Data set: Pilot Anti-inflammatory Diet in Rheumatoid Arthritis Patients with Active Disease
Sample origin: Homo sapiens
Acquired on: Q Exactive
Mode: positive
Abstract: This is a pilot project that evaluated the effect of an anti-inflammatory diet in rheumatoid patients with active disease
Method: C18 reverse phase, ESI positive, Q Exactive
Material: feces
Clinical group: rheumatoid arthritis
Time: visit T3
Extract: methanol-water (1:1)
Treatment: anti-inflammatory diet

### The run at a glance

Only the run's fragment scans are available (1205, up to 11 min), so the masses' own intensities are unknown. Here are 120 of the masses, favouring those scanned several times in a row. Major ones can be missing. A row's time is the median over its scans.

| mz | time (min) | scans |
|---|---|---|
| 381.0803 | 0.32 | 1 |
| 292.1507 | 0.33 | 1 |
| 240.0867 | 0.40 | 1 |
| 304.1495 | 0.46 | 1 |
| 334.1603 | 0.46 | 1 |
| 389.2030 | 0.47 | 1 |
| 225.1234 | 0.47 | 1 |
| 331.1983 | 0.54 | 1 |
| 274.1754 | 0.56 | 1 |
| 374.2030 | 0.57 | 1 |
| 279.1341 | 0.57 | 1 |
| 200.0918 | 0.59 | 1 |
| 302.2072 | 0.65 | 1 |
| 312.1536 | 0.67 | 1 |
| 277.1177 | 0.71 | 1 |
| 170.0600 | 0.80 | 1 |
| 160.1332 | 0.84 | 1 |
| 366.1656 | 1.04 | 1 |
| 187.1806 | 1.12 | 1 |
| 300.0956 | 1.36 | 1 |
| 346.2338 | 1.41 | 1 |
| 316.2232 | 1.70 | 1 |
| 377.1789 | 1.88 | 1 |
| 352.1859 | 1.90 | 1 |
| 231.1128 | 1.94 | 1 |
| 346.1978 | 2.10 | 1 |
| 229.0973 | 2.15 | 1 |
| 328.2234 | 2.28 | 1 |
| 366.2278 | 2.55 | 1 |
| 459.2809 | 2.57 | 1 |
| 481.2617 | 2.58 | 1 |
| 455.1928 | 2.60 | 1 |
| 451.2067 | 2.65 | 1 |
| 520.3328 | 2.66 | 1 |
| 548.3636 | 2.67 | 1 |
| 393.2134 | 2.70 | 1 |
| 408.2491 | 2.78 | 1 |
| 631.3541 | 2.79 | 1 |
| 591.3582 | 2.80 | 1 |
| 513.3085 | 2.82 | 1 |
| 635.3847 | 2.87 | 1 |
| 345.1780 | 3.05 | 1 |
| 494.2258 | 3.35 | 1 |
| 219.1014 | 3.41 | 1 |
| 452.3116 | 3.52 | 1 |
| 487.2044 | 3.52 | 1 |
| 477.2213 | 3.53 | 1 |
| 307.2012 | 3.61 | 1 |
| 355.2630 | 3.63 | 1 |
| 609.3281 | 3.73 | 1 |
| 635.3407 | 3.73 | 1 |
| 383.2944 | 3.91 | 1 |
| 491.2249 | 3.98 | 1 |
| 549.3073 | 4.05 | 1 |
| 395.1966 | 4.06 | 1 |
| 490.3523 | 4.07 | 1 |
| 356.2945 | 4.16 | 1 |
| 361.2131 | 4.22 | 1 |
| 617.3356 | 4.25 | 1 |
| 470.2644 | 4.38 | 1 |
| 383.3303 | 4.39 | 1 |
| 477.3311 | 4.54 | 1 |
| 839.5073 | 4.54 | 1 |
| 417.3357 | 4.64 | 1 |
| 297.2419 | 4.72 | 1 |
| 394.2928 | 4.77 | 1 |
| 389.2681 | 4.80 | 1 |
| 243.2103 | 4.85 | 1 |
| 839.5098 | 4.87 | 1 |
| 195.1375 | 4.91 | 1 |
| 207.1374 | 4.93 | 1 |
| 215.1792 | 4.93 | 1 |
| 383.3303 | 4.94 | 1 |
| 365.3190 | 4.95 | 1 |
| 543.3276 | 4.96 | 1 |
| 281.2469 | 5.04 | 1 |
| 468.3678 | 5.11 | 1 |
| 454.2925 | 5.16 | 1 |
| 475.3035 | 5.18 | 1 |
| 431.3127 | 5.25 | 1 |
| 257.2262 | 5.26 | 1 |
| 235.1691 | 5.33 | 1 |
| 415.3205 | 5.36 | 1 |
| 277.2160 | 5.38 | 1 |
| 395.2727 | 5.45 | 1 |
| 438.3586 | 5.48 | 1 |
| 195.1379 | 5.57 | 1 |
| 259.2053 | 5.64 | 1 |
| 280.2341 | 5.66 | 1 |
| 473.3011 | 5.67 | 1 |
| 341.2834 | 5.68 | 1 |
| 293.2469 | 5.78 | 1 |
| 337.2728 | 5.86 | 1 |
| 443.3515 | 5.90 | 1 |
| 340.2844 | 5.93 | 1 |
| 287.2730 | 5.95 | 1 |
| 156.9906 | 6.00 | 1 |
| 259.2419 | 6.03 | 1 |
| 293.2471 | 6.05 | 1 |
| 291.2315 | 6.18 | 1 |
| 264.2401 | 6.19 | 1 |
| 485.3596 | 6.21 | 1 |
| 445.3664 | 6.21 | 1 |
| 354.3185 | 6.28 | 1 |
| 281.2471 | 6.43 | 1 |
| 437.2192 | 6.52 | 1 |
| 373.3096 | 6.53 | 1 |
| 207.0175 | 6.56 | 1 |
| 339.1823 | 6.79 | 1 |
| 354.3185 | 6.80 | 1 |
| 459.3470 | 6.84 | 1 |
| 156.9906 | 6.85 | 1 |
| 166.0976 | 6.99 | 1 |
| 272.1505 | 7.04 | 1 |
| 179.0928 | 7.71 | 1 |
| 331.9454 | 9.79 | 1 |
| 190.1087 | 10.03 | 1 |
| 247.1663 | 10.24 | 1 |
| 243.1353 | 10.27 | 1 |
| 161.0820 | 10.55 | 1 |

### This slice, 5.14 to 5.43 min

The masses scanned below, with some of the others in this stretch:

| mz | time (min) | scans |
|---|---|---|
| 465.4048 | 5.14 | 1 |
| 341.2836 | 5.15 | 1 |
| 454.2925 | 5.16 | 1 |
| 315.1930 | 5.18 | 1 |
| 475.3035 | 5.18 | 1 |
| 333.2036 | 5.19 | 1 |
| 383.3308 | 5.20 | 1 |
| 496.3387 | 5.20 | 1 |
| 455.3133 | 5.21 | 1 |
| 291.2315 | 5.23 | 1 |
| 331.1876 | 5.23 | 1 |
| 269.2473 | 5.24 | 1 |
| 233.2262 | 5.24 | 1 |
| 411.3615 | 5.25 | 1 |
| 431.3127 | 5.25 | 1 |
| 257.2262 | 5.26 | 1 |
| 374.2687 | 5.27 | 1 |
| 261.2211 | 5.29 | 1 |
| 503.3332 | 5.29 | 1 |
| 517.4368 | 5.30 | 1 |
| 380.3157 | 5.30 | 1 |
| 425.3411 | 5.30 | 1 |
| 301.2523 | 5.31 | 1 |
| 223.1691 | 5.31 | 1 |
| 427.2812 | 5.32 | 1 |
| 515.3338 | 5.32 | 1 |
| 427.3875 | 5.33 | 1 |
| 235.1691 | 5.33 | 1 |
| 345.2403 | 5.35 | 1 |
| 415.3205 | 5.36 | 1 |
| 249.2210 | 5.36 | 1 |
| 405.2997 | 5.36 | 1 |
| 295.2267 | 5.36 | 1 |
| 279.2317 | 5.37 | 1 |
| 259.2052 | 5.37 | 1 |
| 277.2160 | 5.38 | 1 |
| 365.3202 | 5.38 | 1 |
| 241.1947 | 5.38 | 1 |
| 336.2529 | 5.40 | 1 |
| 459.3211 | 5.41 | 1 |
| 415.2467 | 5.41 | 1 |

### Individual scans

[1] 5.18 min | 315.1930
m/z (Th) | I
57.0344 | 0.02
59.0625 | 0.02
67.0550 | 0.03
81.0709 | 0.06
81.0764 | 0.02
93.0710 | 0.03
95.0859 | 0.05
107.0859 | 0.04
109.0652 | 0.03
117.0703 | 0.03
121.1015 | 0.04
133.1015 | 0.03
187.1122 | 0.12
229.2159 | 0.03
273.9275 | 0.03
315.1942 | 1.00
Ion formula C18H28NaO3+; adduct and structure open. Another ion of the same compound would help confirm this. (p = 0.98).
Fragment ions:
- 57.0344 C3H5O+
- 67.0550 C5H7+
- 81.0709 C6H9+
- 93.0710 C7H9+
- 95.0859 C7H11+
- 107.0859 C8H11+
- 109.0652 C7H9O+
- 117.0703 C9H9+
- 121.1015 C9H13+
- 133.1015 C10H13+
- 187.1122 C13H15O+
- 315.1942 precursor

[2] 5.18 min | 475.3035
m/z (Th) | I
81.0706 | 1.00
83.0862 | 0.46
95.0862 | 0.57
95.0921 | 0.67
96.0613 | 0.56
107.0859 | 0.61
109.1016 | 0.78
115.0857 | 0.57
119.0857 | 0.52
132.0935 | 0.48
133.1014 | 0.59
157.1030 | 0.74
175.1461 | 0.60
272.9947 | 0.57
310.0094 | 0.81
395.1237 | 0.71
Tentative composition C26H44NaO6+. A better scan would help confirm this. (p = 0.72).
Fragment ions:
- 81.0706 C6H9+
- 83.0862 C6H11+
- 95.0862 C7H11+
- 107.0859 C8H11+
- 109.1016 C8H13+
- 119.0857 C9H11+
- 132.0935 C10H12+•
- 133.1014 C10H13+

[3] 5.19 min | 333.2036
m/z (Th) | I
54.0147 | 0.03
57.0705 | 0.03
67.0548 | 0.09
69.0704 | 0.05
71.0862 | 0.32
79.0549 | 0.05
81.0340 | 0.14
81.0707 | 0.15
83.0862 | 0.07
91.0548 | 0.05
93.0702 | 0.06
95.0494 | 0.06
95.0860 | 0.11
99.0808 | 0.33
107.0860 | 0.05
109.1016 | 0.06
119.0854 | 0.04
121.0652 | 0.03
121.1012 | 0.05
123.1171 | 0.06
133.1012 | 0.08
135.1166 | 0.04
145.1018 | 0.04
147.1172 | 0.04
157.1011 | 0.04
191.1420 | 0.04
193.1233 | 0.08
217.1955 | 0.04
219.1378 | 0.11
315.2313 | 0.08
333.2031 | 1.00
Tentative composition C18H30NaO4+. This spectrum alone may not be enough to confirm it. (p = 0.61).
Fragment ions:
- 57.0705 C4H9+
- 67.0548 C5H7+
- 69.0704 C5H9+
- 71.0862 C5H11+
- 79.0549 C6H7+
- 81.0340 C5H5O+
- 81.0707 C6H9+
- 83.0862 C6H11+
- 91.0548 C7H7+
- 93.0702 C7H9+
- 95.0494 C6H7O+
- 95.0860 C7H11+
- 99.0808 C6H11O+
- 107.0860 C8H11+
- 109.1016 C8H13+
- 119.0854 C9H11+
- 121.0652 C8H9O+
- 121.1012 C9H13+
- 123.1171 C9H15+
- 133.1012 C10H13+
- 135.1166 C10H15+
- 145.1018 C11H13+
- 147.1172 C11H15+
- 157.1011 C12H13+
- 193.1233 C12H17O2+
- 217.1955 C16H25+
- 219.1378 C14H19O2+
- 333.2031 precursor

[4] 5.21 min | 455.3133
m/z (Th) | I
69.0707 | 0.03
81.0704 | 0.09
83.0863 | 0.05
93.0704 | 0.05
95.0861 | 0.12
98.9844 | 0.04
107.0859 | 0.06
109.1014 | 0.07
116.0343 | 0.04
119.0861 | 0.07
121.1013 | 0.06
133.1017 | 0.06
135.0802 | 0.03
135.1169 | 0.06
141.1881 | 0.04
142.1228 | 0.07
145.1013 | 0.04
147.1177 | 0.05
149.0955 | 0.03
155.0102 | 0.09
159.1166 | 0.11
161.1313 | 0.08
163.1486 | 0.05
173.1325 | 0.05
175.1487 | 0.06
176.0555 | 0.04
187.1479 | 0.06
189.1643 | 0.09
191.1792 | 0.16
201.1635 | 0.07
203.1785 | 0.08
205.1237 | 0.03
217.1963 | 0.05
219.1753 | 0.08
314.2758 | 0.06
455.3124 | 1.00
Fragments with one fitting formula: 173.1325 C13H17+, 163.1486 C12H19+, 159.1166 C12H15+, 147.1177 C11H15+, 145.1013 C11H13+, 142.1228 C8H16NO+, 135.1169 C10H15+, 133.1017 C10H13+, 121.1013 C9H13+, 119.0861 C9H11+, 116.0343 C4H6NO3+, 109.1014 C8H13+, 107.0859 C8H11+, 95.0861 C7H11+, 93.0704 C7H9+, 83.0863 C6H11+, 81.0704 C6H9+, 69.0707 C5H9+.

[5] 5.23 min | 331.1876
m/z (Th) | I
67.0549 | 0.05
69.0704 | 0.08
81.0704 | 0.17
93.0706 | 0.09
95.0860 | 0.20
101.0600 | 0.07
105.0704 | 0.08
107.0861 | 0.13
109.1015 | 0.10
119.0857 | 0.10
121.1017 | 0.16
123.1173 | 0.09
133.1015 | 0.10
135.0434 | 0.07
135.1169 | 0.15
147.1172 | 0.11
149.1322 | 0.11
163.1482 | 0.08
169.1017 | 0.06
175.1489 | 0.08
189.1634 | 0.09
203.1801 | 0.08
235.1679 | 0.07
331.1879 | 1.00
Tentative composition C18H28NaO4+. (p = 0.70).
Fragment ions:
- 67.0549 C5H7+
- 69.0704 C5H9+
- 81.0704 C6H9+
- 93.0706 C7H9+
- 95.0860 C7H11+
- 101.0600 C5H9O2+
- 105.0704 C8H9+
- 107.0861 C8H11+
- 109.1015 C8H13+
- 119.0857 C9H11+
- 121.1017 C9H13+
- 123.1173 C9H15+
- 133.1015 C10H13+
- 135.0434 C8H7O2+
- 135.1169 C10H15+
- 147.1172 C11H15+
- 149.1322 C11H17+
- 163.1482 C12H19+
- 169.1017 C13H13+
- 175.1489 C13H19+
- 189.1634 C14H21+
- 203.1801 C15H23+
- 235.1679 C13H24NaO2+ loss of C5H4O2
- 331.1879 precursor

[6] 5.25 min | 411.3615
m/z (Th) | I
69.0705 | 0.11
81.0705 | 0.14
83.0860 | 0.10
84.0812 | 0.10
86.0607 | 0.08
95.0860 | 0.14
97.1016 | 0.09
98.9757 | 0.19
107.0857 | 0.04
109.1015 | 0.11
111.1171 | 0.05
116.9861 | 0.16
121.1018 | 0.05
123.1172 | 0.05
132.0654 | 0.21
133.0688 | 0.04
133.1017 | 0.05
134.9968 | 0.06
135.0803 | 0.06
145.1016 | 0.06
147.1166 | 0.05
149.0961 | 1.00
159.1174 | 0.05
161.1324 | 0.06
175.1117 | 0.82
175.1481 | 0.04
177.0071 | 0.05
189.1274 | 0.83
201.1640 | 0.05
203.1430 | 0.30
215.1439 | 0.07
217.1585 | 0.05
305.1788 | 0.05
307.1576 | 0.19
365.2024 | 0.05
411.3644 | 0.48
Tentatively CC(C)=CCCC(C)CCCC(C)=CCCC1(C)CCc2cc(C)c(C)c(C)c2O1 or a related isomer (C29H46O, [M+H]+). (p = 0.50).
Possible structures (probability):
- CC(C)=CCCC(C)CCCC(C)=CCCC1(C)CCc2cc(C)c(C)c(C)c2O1 as [M+H]+ (0.09)
- CC(C)=CCCC(C)CCCC(C)CCCC1(C)CCc2c(C)c(O)c(C)c(C)c2O1 as [M+H-H2O]+ (0.06)
- CC(C)=CCCC(C)CCCC(C)=CCCC1(C)CCc2c(C)cc(C)c(C)c2O1 as [M+H]+ (in silico) (0.03)
- not listed (0.82)
Fragment ions:
- 69.0705 C5H9+
- 81.0705 C6H9+
- 83.0860 C6H11+
- 95.0860 C7H11+
- 97.1016 C7H13+
- 107.0857 C8H11+
- 109.1015 C8H13+
- 111.1171 C8H15+
- 121.1018 C9H13+
- 123.1172 C9H15+
- 133.1017 C10H13+
- 135.0803 C9H11O+
- 145.1016 C11H13+
- 147.1166 C11H15+
- 149.0961 C10H13O+
- 159.1174 C12H15+
- 161.1324 C12H17+
- 175.1117 C12H15O+
- 175.1481 C13H19+
- 189.1274 C13H17O+
- 201.1640 C15H21+
- 203.1430 C14H19O+
- 215.1439 C15H19O+
- 217.1585 C15H21O+
- 411.3644 precursor

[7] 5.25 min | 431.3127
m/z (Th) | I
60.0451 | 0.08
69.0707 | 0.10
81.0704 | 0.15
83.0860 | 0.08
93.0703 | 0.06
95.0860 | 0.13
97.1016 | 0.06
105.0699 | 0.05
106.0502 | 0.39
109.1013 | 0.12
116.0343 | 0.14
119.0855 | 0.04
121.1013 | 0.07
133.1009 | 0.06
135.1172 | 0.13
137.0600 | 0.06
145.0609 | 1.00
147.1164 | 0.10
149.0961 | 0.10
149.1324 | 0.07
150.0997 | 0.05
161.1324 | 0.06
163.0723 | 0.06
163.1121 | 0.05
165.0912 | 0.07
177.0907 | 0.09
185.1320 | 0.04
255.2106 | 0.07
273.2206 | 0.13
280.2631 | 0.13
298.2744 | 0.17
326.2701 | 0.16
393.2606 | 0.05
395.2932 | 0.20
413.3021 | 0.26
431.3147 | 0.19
Likely formula C22H42N2O6 ([M+H]+, ion C22H43N2O6+). (p = 0.97). Likely class: Carboxylic acids and derivatives.
Fragment ions:
- 60.0451 C2H6NO+
- 69.0707 C5H9+
- 81.0704 C6H9+
- 83.0860 C6H11+
- 93.0703 C7H9+
- 95.0860 C7H11+
- 97.1016 C7H13+
- 105.0699 C8H9+
- 106.0502 C3H8NO3+
- 109.1013 C8H13+
- 116.0343 C4H6NO3+
- 119.0855 C9H11+
- 121.1013 C9H13+
- 133.1009 C10H13+
- 135.1172 C10H15+
- 137.0600 C8H9O2+
- 145.0609 C5H9N2O3+
- 147.1164 C11H15+
- 149.0961 C10H13O+
- 149.1324 C11H17+
- 161.1324 C12H17+
- 163.0723 C5H11N2O4+
- 163.1121 C11H15O+
- 165.0912 C10H13O2+
- 177.0907 C11H13O2+
- 185.1320 C14H17+
- 255.2106 C19H27+
- 273.2206 C19H29O+
- 280.2631 C18H34NO+
- 298.2744 C18H36NO2+
- 326.2701 C19H36NO3+
- 413.3021 C22H41N2O5+ loss of H2O
- 431.3147 precursor

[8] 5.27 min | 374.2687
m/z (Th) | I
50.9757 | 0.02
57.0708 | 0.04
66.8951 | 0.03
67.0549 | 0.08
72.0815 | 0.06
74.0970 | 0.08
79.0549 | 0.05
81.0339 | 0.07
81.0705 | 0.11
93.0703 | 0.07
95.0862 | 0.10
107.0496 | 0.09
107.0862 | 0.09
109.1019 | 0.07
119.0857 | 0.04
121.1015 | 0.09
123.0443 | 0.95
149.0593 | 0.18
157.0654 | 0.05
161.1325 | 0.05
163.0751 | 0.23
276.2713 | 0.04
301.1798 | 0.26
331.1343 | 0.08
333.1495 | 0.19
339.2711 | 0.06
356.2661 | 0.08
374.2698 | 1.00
Ion formula C23H36NO3+; adduct and structure open. (p = 1.00).
Fragment ions:
- 67.0549 C5H7+
- 72.0815 C4H10N+
- 74.0970 C4H12N+
- 79.0549 C6H7+
- 81.0339 C5H5O+
- 81.0705 C6H9+
- 93.0703 C7H9+
- 95.0862 C7H11+
- 107.0496 C7H7O+
- 107.0862 C8H11+
- 109.1019 C8H13+
- 121.1015 C9H13+
- 123.0443 C7H7O2+
- 149.0593 C9H9O2+
- 157.0654 C11H9O+
- 161.1325 C12H17+
- 163.0751 C10H11O2+
- 301.1798 C19H25O3+ loss of C4H11N
- 374.2698 precursor

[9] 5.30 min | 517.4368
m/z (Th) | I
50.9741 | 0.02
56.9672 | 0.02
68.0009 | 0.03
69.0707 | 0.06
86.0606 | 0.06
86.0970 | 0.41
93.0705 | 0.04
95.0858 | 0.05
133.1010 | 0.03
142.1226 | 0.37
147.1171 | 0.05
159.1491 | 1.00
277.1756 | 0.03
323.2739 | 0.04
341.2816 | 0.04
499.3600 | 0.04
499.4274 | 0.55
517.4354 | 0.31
Likely formula C32H56N2O3 ([M+H]+, ion C32H57N2O3+). (p = 0.90). Likely class: Steroids and steroid derivatives.
Possible structures for C32H56N2O3 [M+H]+ (probability):
- CCC(=O)NCCCCCNC(=O)CCC(C)C1CCC2C3CCC4CC(O)CCC4(C)C3CCC12C (in silico) (0.14)
- COC1CCC2(C)C(CCC3C2CCC2(C)C(C(C)CCC(=O)NCCCCCNC(C)=O)CCC32)C1 (in silico) (0.03)
- not listed (0.83)
Fragment ions:
- 69.0707 C5H9+
- 86.0606 C4H8NO+
- 86.0970 C5H12N+
- 95.0858 C7H11+
- 142.1226 C8H16NO+
- 147.1171 C11H15+
- 159.1491 C8H19N2O+
- 499.4274 C32H55N2O2+ loss of H2O
- 517.4354 precursor

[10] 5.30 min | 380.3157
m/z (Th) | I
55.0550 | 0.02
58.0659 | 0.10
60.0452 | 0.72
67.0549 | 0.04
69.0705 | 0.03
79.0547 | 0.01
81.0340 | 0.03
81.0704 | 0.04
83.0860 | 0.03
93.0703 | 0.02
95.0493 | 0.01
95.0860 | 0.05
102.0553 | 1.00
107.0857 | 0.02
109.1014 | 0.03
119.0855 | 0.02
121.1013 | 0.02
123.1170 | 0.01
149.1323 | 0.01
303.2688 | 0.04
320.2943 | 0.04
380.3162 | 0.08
Ion formula C23H42NO3+; adduct and structure open. (p = 0.96).
Fragment ions:
- 58.0659 C3H8N+
- 60.0452 C2H6NO+
- 81.0704 C6H9+
- 95.0860 C7H11+
- 102.0553 C4H8NO2+
- 380.3162 precursor

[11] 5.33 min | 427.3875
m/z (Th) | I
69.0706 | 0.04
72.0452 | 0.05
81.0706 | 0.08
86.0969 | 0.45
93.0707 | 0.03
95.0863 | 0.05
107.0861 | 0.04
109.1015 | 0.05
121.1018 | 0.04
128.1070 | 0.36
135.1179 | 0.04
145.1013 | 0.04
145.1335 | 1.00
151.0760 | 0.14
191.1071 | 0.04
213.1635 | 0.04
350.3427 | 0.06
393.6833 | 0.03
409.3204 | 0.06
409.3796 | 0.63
Likely formula C25H50N2O3 ([M+H]+, ion C25H51N2O3+). (p = 0.97).
Possible structures for C25H50N2O3 [M+H]+ (probability):
- CCCCCCC(O)CCCCCCCCCCC(=O)NCCCCCNC(C)=O (in silico) (0.13)
- not listed (0.87)
Fragment ions:
- 72.0452 C3H6NO+
- 81.0706 C6H9+
- 86.0969 C5H12N+
- 95.0863 C7H11+
- 107.0861 C8H11+
- 109.1015 C8H13+
- 121.1018 C9H13+
- 128.1070 C7H14NO+
- 145.1013 C11H13+
- 145.1335 C7H17N2O+
- 151.0760 C9H11O2+
- 350.3427 C23H44NO+ loss of C2H7NO2
- 409.3796 C25H49N2O2+ loss of H2O

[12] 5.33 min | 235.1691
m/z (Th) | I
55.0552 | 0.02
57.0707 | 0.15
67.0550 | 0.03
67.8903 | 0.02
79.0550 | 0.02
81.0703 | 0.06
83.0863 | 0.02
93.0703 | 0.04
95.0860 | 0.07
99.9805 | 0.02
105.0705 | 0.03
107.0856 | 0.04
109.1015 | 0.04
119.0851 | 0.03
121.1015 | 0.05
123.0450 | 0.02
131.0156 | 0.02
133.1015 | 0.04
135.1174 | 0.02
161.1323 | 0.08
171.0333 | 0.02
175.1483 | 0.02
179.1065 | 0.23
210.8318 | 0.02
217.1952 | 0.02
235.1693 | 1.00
Likely formula C15H22O2 ([M+H]+, ion C15H23O2+). (p = 0.97).
Possible structures for C15H22O2 [M+H]+ (probability):
- 3,5-Ditert-butyl-4-hydroxybenzaldehyde, CC(C)(C)c1cc(C=O)cc(C(C)(C)C)c1O (0.22)
- 3,5-Di-tert-butylsalicylaldehyde, CC(C)(C)c1cc(C=O)c(O)c(C(C)(C)C)c1 (0.13)
- 3,5-Di-tert-butylbenzoic acid, CC(C)(C)c1cc(C(=O)O)cc(C(C)(C)C)c1 (0.04)
- not listed (0.61)
Fragment ions:
- 55.0552 C4H7+
- 57.0707 C4H9+
- 67.0550 C5H7+
- 79.0550 C6H7+
- 81.0703 C6H9+
- 83.0863 C6H11+
- 93.0703 C7H9+
- 95.0860 C7H11+
- 105.0705 C8H9+
- 107.0856 C8H11+
- 109.1015 C8H13+
- 119.0851 C9H11+
- 121.1015 C9H13+
- 123.0450 C7H7O2+
- 133.1015 C10H13+
- 135.1174 C10H15+
- 161.1323 C12H17+ loss of C3H6O2
- 175.1483 C13H19+ loss of C2H4O2
- 179.1065 C11H15O2+ loss of C4H8
- 235.1693 precursor

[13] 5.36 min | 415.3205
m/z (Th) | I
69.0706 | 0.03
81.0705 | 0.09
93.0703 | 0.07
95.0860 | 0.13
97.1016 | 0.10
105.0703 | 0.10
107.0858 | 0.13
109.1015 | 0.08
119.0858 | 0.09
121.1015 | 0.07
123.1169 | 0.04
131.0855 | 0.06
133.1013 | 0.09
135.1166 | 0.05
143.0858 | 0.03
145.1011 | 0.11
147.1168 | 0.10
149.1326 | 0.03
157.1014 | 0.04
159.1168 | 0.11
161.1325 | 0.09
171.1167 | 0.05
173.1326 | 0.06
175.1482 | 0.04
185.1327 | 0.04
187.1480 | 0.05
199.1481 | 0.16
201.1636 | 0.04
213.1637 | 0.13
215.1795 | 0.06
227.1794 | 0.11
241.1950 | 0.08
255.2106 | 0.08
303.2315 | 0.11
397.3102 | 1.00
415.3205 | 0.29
Ion formula C27H43O3+; adduct and structure open. (p = 1.00). Likely class: Steroids and steroid derivatives.
Fragment ions:
- 81.0705 C6H9+
- 93.0703 C7H9+
- 95.0860 C7H11+
- 97.1016 C7H13+
- 105.0703 C8H9+
- 107.0858 C8H11+
- 109.1015 C8H13+
- 119.0858 C9H11+
- 121.1015 C9H13+
- 131.0855 C10H11+
- 133.1013 C10H13+
- 135.1166 C10H15+
- 145.1011 C11H13+
- 147.1168 C11H15+
- 159.1168 C12H15+
- 161.1325 C12H17+
- 171.1167 C13H15+
- 173.1326 C13H17+
- 185.1327 C14H17+
- 187.1480 C14H19+
- 199.1481 C15H19+
- 213.1637 C16H21+
- 215.1795 C16H23+
- 227.1794 C17H23+
- 241.1950 C18H25+
- 255.2106 C19H27+
- 303.2315 C20H31O2+
- 397.3102 C27H41O2+ loss of H2O
- 415.3205 precursor

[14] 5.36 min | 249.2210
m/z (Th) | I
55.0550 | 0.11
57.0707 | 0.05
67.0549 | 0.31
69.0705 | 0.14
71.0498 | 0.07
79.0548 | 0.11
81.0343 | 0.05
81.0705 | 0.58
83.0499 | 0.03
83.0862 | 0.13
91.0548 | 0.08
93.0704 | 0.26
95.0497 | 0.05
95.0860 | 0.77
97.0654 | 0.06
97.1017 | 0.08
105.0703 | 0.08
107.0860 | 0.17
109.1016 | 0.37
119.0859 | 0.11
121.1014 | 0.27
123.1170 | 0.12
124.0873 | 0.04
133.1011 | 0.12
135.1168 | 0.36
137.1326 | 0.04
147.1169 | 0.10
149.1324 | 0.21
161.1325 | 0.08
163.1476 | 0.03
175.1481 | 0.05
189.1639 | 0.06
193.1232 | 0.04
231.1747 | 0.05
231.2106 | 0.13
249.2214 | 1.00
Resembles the [M+H-H2O]+ spectrum of FA 18:2 (m/z 263.2369); the precursor differs by -CH2. That gives C17H29O+. The formula is firmer than the structure.
Fragment ions:
- 55.0550 C4H7+
- 57.0707 C4H9+
- 67.0549 C5H7+
- 69.0705 C5H9+
- 71.0498 C4H7O+
- 79.0548 C6H7+
- 81.0343 C5H5O+
- 81.0705 C6H9+
- 83.0499 C5H7O+
- 83.0862 C6H11+
- 91.0548 C7H7+
- 93.0704 C7H9+
- 95.0497 C6H7O+
- 95.0860 C7H11+
- 97.0654 C6H9O+
- 97.1017 C7H13+
- 105.0703 C8H9+
- 107.0860 C8H11+
- 109.1016 C8H13+
- 119.0859 C9H11+
- 121.1014 C9H13+
- 123.1170 C9H15+
- 133.1011 C10H13+
- 135.1168 C10H15+
- 137.1326 C10H17+
- 147.1169 C11H15+
- 149.1324 C11H17+
- 161.1325 C12H17+ loss of C5H12O
- 175.1481 C13H19+ loss of C4H10O
- 249.2214 precursor

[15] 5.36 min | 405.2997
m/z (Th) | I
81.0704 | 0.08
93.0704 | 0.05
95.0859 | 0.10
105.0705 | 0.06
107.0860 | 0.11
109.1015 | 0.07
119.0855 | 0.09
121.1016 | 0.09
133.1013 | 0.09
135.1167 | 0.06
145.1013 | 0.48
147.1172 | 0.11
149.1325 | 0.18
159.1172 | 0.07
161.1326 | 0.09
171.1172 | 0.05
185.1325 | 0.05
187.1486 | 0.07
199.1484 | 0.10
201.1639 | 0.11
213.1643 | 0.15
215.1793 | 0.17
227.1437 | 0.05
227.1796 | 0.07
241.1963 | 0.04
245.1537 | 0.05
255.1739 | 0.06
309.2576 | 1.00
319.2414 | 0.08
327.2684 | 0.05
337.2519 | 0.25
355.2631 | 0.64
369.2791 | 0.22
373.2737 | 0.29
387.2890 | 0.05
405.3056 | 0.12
Neutral formula C25H40O4 ([M+H]+); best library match methyl (3alpha)-3-hydroxy-12-oxocholan-24-oate, SMILES COC(=O)CCC(C)C1CCC2C3CCC4CC(O)CCC4(C)C3CC(=O)C12C.
Fragment ions:
- 81.0704 C6H9+
- 93.0704 C7H9+
- 95.0859 C7H11+
- 105.0705 C8H9+
- 107.0860 C8H11+
- 109.1015 C8H13+
- 119.0855 C9H11+
- 121.1016 C9H13+
- 133.1013 C10H13+
- 135.1167 C10H15+
- 145.1013 C11H13+
- 147.1172 C11H15+
- 149.1325 C11H17+
- 159.1172 C12H15+
- 161.1326 C12H17+
- 171.1172 C13H15+
- 185.1325 C14H17+
- 187.1486 C14H19+
- 199.1484 C15H19+
- 201.1639 C15H21+
- 213.1643 C16H21+
- 215.1793 C16H23+
- 227.1796 C17H23+
- 241.1963 C18H25+
- 245.1537 C16H21O2+
- 309.2576 C23H33+
- 319.2414 C24H31+
- 327.2684 C23H35O+ loss of C2H6O3
- 337.2519 C24H33O+
- 355.2631 C24H35O2+
- 369.2791 C25H37O2+ loss of 2 H2O
- 373.2737 C24H37O3+ loss of CH4O
- 387.2890 C25H39O3+ loss of H2O

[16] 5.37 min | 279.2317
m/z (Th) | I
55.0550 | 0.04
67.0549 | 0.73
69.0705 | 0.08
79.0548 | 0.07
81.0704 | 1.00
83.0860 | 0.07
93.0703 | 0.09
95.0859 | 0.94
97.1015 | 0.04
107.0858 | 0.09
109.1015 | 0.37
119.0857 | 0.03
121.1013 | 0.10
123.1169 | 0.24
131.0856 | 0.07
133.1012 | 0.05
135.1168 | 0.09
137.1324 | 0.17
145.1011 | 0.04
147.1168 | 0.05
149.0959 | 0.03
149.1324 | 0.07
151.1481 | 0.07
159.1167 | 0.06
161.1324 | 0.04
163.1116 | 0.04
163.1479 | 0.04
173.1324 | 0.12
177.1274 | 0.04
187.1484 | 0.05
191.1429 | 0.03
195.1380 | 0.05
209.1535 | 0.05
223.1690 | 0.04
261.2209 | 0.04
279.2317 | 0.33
Ion formula C18H31O2+; adduct and structure open. (p = 1.00).
Fragment ions:
- 55.0550 C4H7+
- 67.0549 C5H7+
- 69.0705 C5H9+
- 79.0548 C6H7+
- 81.0704 C6H9+
- 83.0860 C6H11+
- 93.0703 C7H9+
- 95.0859 C7H11+
- 107.0858 C8H11+
- 109.1015 C8H13+
- 121.1013 C9H13+
- 123.1169 C9H15+
- 131.0856 C10H11+
- 133.1012 C10H13+
- 135.1168 C10H15+
- 137.1324 C10H17+
- 145.1011 C11H13+
- 147.1168 C11H15+
- 149.1324 C11H17+
- 151.1481 C11H19+
- 195.1380 C12H19O2+ loss of C6H12
- 209.1535 C13H21O2+ loss of C5H10
- 279.2317 precursor

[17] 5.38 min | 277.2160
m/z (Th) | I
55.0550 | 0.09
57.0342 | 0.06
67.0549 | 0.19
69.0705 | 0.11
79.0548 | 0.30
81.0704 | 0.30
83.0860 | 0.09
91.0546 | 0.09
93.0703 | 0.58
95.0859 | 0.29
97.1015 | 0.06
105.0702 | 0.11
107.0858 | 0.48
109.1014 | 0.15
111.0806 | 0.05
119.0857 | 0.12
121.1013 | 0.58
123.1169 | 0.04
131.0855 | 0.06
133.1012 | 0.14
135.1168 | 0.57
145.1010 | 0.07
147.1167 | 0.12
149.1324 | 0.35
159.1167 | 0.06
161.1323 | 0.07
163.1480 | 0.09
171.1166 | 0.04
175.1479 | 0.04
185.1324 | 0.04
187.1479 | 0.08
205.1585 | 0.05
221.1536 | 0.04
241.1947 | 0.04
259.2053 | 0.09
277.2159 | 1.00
Ion formula C18H29O2+; adduct and structure open. (p = 1.00).
Fragment ions:
- 55.0550 C4H7+
- 57.0342 C3H5O+
- 67.0549 C5H7+
- 69.0705 C5H9+
- 79.0548 C6H7+
- 81.0704 C6H9+
- 83.0860 C6H11+
- 91.0546 C7H7+
- 93.0703 C7H9+
- 95.0859 C7H11+
- 97.1015 C7H13+
- 105.0702 C8H9+
- 107.0858 C8H11+
- 109.1014 C8H13+
- 111.0806 C7H11O+
- 119.0857 C9H11+
- 121.1013 C9H13+
- 123.1169 C9H15+
- 131.0855 C10H11+
- 133.1012 C10H13+
- 135.1168 C10H15+
- 145.1010 C11H13+
- 147.1167 C11H15+
- 149.1324 C11H17+
- 159.1167 C12H15+
- 161.1323 C12H17+
- 163.1480 C12H19+
- 175.1479 C13H19+
- 187.1479 C14H19+ loss of C4H10O2
- 205.1585 C14H21O+ loss of C4H8O
- 221.1536 C14H21O2+ loss of C4H8
- 241.1947 C18H25+ loss of 2 H2O
- 259.2053 C18H27O+ loss of H2O
- 277.2159 precursor

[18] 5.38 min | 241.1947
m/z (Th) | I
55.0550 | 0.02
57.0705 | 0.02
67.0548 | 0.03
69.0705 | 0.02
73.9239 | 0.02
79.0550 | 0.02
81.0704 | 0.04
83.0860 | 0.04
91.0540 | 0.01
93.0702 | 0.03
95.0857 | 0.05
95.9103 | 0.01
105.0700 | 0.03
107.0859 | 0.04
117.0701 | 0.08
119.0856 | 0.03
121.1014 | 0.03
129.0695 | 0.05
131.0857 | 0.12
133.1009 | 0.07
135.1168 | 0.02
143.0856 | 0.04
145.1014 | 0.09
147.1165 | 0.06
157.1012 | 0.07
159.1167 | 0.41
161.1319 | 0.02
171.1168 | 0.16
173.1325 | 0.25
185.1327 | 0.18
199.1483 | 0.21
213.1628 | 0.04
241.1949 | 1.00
Ion formula C18H25+; adduct and structure open. (p = 0.99).
Fragment ions:
- 55.0550 C4H7+
- 57.0705 C4H9+
- 67.0548 C5H7+
- 69.0705 C5H9+
- 79.0550 C6H7+
- 81.0704 C6H9+
- 83.0860 C6H11+
- 93.0702 C7H9+
- 95.0857 C7H11+
- 105.0700 C8H9+
- 107.0859 C8H11+
- 117.0701 C9H9+
- 119.0856 C9H11+
- 121.1014 C9H13+
- 129.0695 C10H9+
- 131.0857 C10H11+
- 133.1009 C10H13+
- 135.1168 C10H15+
- 143.0856 C11H11+ loss of C7H14
- 145.1014 C11H13+ loss of C7H12
- 147.1165 C11H15+ loss of C7H10
- 157.1012 C12H13+ loss of C6H12
- 159.1167 C12H15+ loss of C6H10
- 161.1319 C12H17+ loss of C6H8
- 171.1168 C13H15+ loss of C5H10
- 173.1325 C13H17+ loss of C5H8
- 185.1327 C14H17+ loss of C4H8
- 199.1483 C15H19+ loss of C3H6
- 241.1949 precursor

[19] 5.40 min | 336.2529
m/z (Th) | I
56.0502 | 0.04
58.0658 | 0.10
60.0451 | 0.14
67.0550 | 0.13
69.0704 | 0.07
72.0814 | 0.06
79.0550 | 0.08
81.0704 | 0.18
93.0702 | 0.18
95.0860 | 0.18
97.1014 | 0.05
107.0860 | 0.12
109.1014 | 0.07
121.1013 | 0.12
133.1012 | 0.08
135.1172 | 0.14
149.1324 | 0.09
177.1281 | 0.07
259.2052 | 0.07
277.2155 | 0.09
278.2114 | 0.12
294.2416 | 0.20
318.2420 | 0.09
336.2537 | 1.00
Ion formula C20H34NO3+; adduct and structure open. (p = 1.00).
Fragment ions:
- 56.0502 C3H6N+
- 58.0658 C3H8N+
- 60.0451 C2H6NO+
- 67.0550 C5H7+
- 69.0704 C5H9+
- 72.0814 C4H10N+
- 79.0550 C6H7+
- 81.0704 C6H9+
- 93.0702 C7H9+
- 95.0860 C7H11+
- 97.1014 C7H13+
- 107.0860 C8H11+
- 109.1014 C8H13+
- 121.1013 C9H13+
- 133.1012 C10H13+
- 135.1172 C10H15+
- 149.1324 C11H17+
- 177.1281 C12H17O+
- 259.2052 C18H27O+ loss of C2H7NO2
- 277.2155 C18H29O2+ loss of C2H5NO
- 278.2114 C17H28NO2+ loss of C3H6O
- 318.2420 C20H32NO2+ loss of H2O
- 336.2537 precursor

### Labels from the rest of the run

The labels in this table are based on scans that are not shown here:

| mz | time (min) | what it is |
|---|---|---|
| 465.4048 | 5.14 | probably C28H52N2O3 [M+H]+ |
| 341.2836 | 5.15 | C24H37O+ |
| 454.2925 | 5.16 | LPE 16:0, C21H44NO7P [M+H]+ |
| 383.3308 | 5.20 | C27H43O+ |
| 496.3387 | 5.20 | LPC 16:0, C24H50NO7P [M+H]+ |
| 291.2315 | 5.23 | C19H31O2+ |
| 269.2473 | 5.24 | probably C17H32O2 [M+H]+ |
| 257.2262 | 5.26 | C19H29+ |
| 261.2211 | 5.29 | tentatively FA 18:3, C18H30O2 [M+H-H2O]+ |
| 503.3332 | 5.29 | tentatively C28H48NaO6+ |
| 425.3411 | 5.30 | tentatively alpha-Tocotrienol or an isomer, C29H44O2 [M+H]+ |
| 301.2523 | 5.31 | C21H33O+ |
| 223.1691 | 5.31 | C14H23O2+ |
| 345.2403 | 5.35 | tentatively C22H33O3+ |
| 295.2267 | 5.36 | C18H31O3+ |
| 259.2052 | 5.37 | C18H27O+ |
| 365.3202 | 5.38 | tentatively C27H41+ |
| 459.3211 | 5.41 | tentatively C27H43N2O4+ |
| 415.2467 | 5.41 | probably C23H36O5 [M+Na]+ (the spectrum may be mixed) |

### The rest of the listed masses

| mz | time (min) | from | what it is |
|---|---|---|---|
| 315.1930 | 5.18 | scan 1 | probably C18H28NaO3+ |
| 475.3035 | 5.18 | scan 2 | tentatively C26H44NaO6+ |
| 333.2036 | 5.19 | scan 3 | tentatively C18H30NaO4+ |
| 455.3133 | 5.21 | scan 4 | no label |
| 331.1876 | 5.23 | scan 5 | tentatively C18H28NaO4+ |
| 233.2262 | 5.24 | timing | probably [M+H-2H2O]+ of the molecule that gives 269.2473 (C17H32O2) |
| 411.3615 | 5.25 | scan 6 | tentatively CC(C)=CCCC(C)CCCC(C)=CCCC1(C)CCc2cc(C)c(C)c(C)c2O1 or an isomer, C29H46O [M+H]+ |
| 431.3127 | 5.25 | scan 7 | probably C22H42N2O6 [M+H]+ |
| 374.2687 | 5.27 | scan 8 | C23H36NO3+ |
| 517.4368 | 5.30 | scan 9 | probably C32H56N2O3 [M+H]+ |
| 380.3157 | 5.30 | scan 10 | C23H42NO3+ |
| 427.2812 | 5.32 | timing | probably [M+Na]+ of the molecule that gives 405.2997 (C25H40O4) |
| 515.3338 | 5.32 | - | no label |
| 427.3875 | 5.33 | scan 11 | probably C25H50N2O3 [M+H]+ |
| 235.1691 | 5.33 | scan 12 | probably C15H22O2 [M+H]+ |
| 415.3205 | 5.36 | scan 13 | C27H43O3+ |
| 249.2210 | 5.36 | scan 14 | C17H29O+ |
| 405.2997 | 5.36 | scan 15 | putatively methyl (3alpha)-3-hydroxy-12-oxocholan-24-oate, C25H40O4 [M+H]+ |
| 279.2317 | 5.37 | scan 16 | C18H31O2+ |
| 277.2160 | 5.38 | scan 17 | C18H29O2+ |
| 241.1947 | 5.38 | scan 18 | C18H25+ |
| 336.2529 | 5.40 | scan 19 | C20H34NO3+ |

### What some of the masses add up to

- At 5.24 min, 2 masses probably come from one molecule, C17H32O2: 269.2473 [M+H]+ and 233.2262 [M+H-2H2O]+.
- At 5.36 min, 2 masses probably come from one molecule, putatively methyl (3alpha)-3-hydroxy-12-oxocholan-24-oate (C25H40O4): 405.2997 [M+H]+ and 427.2812 [M+Na]+.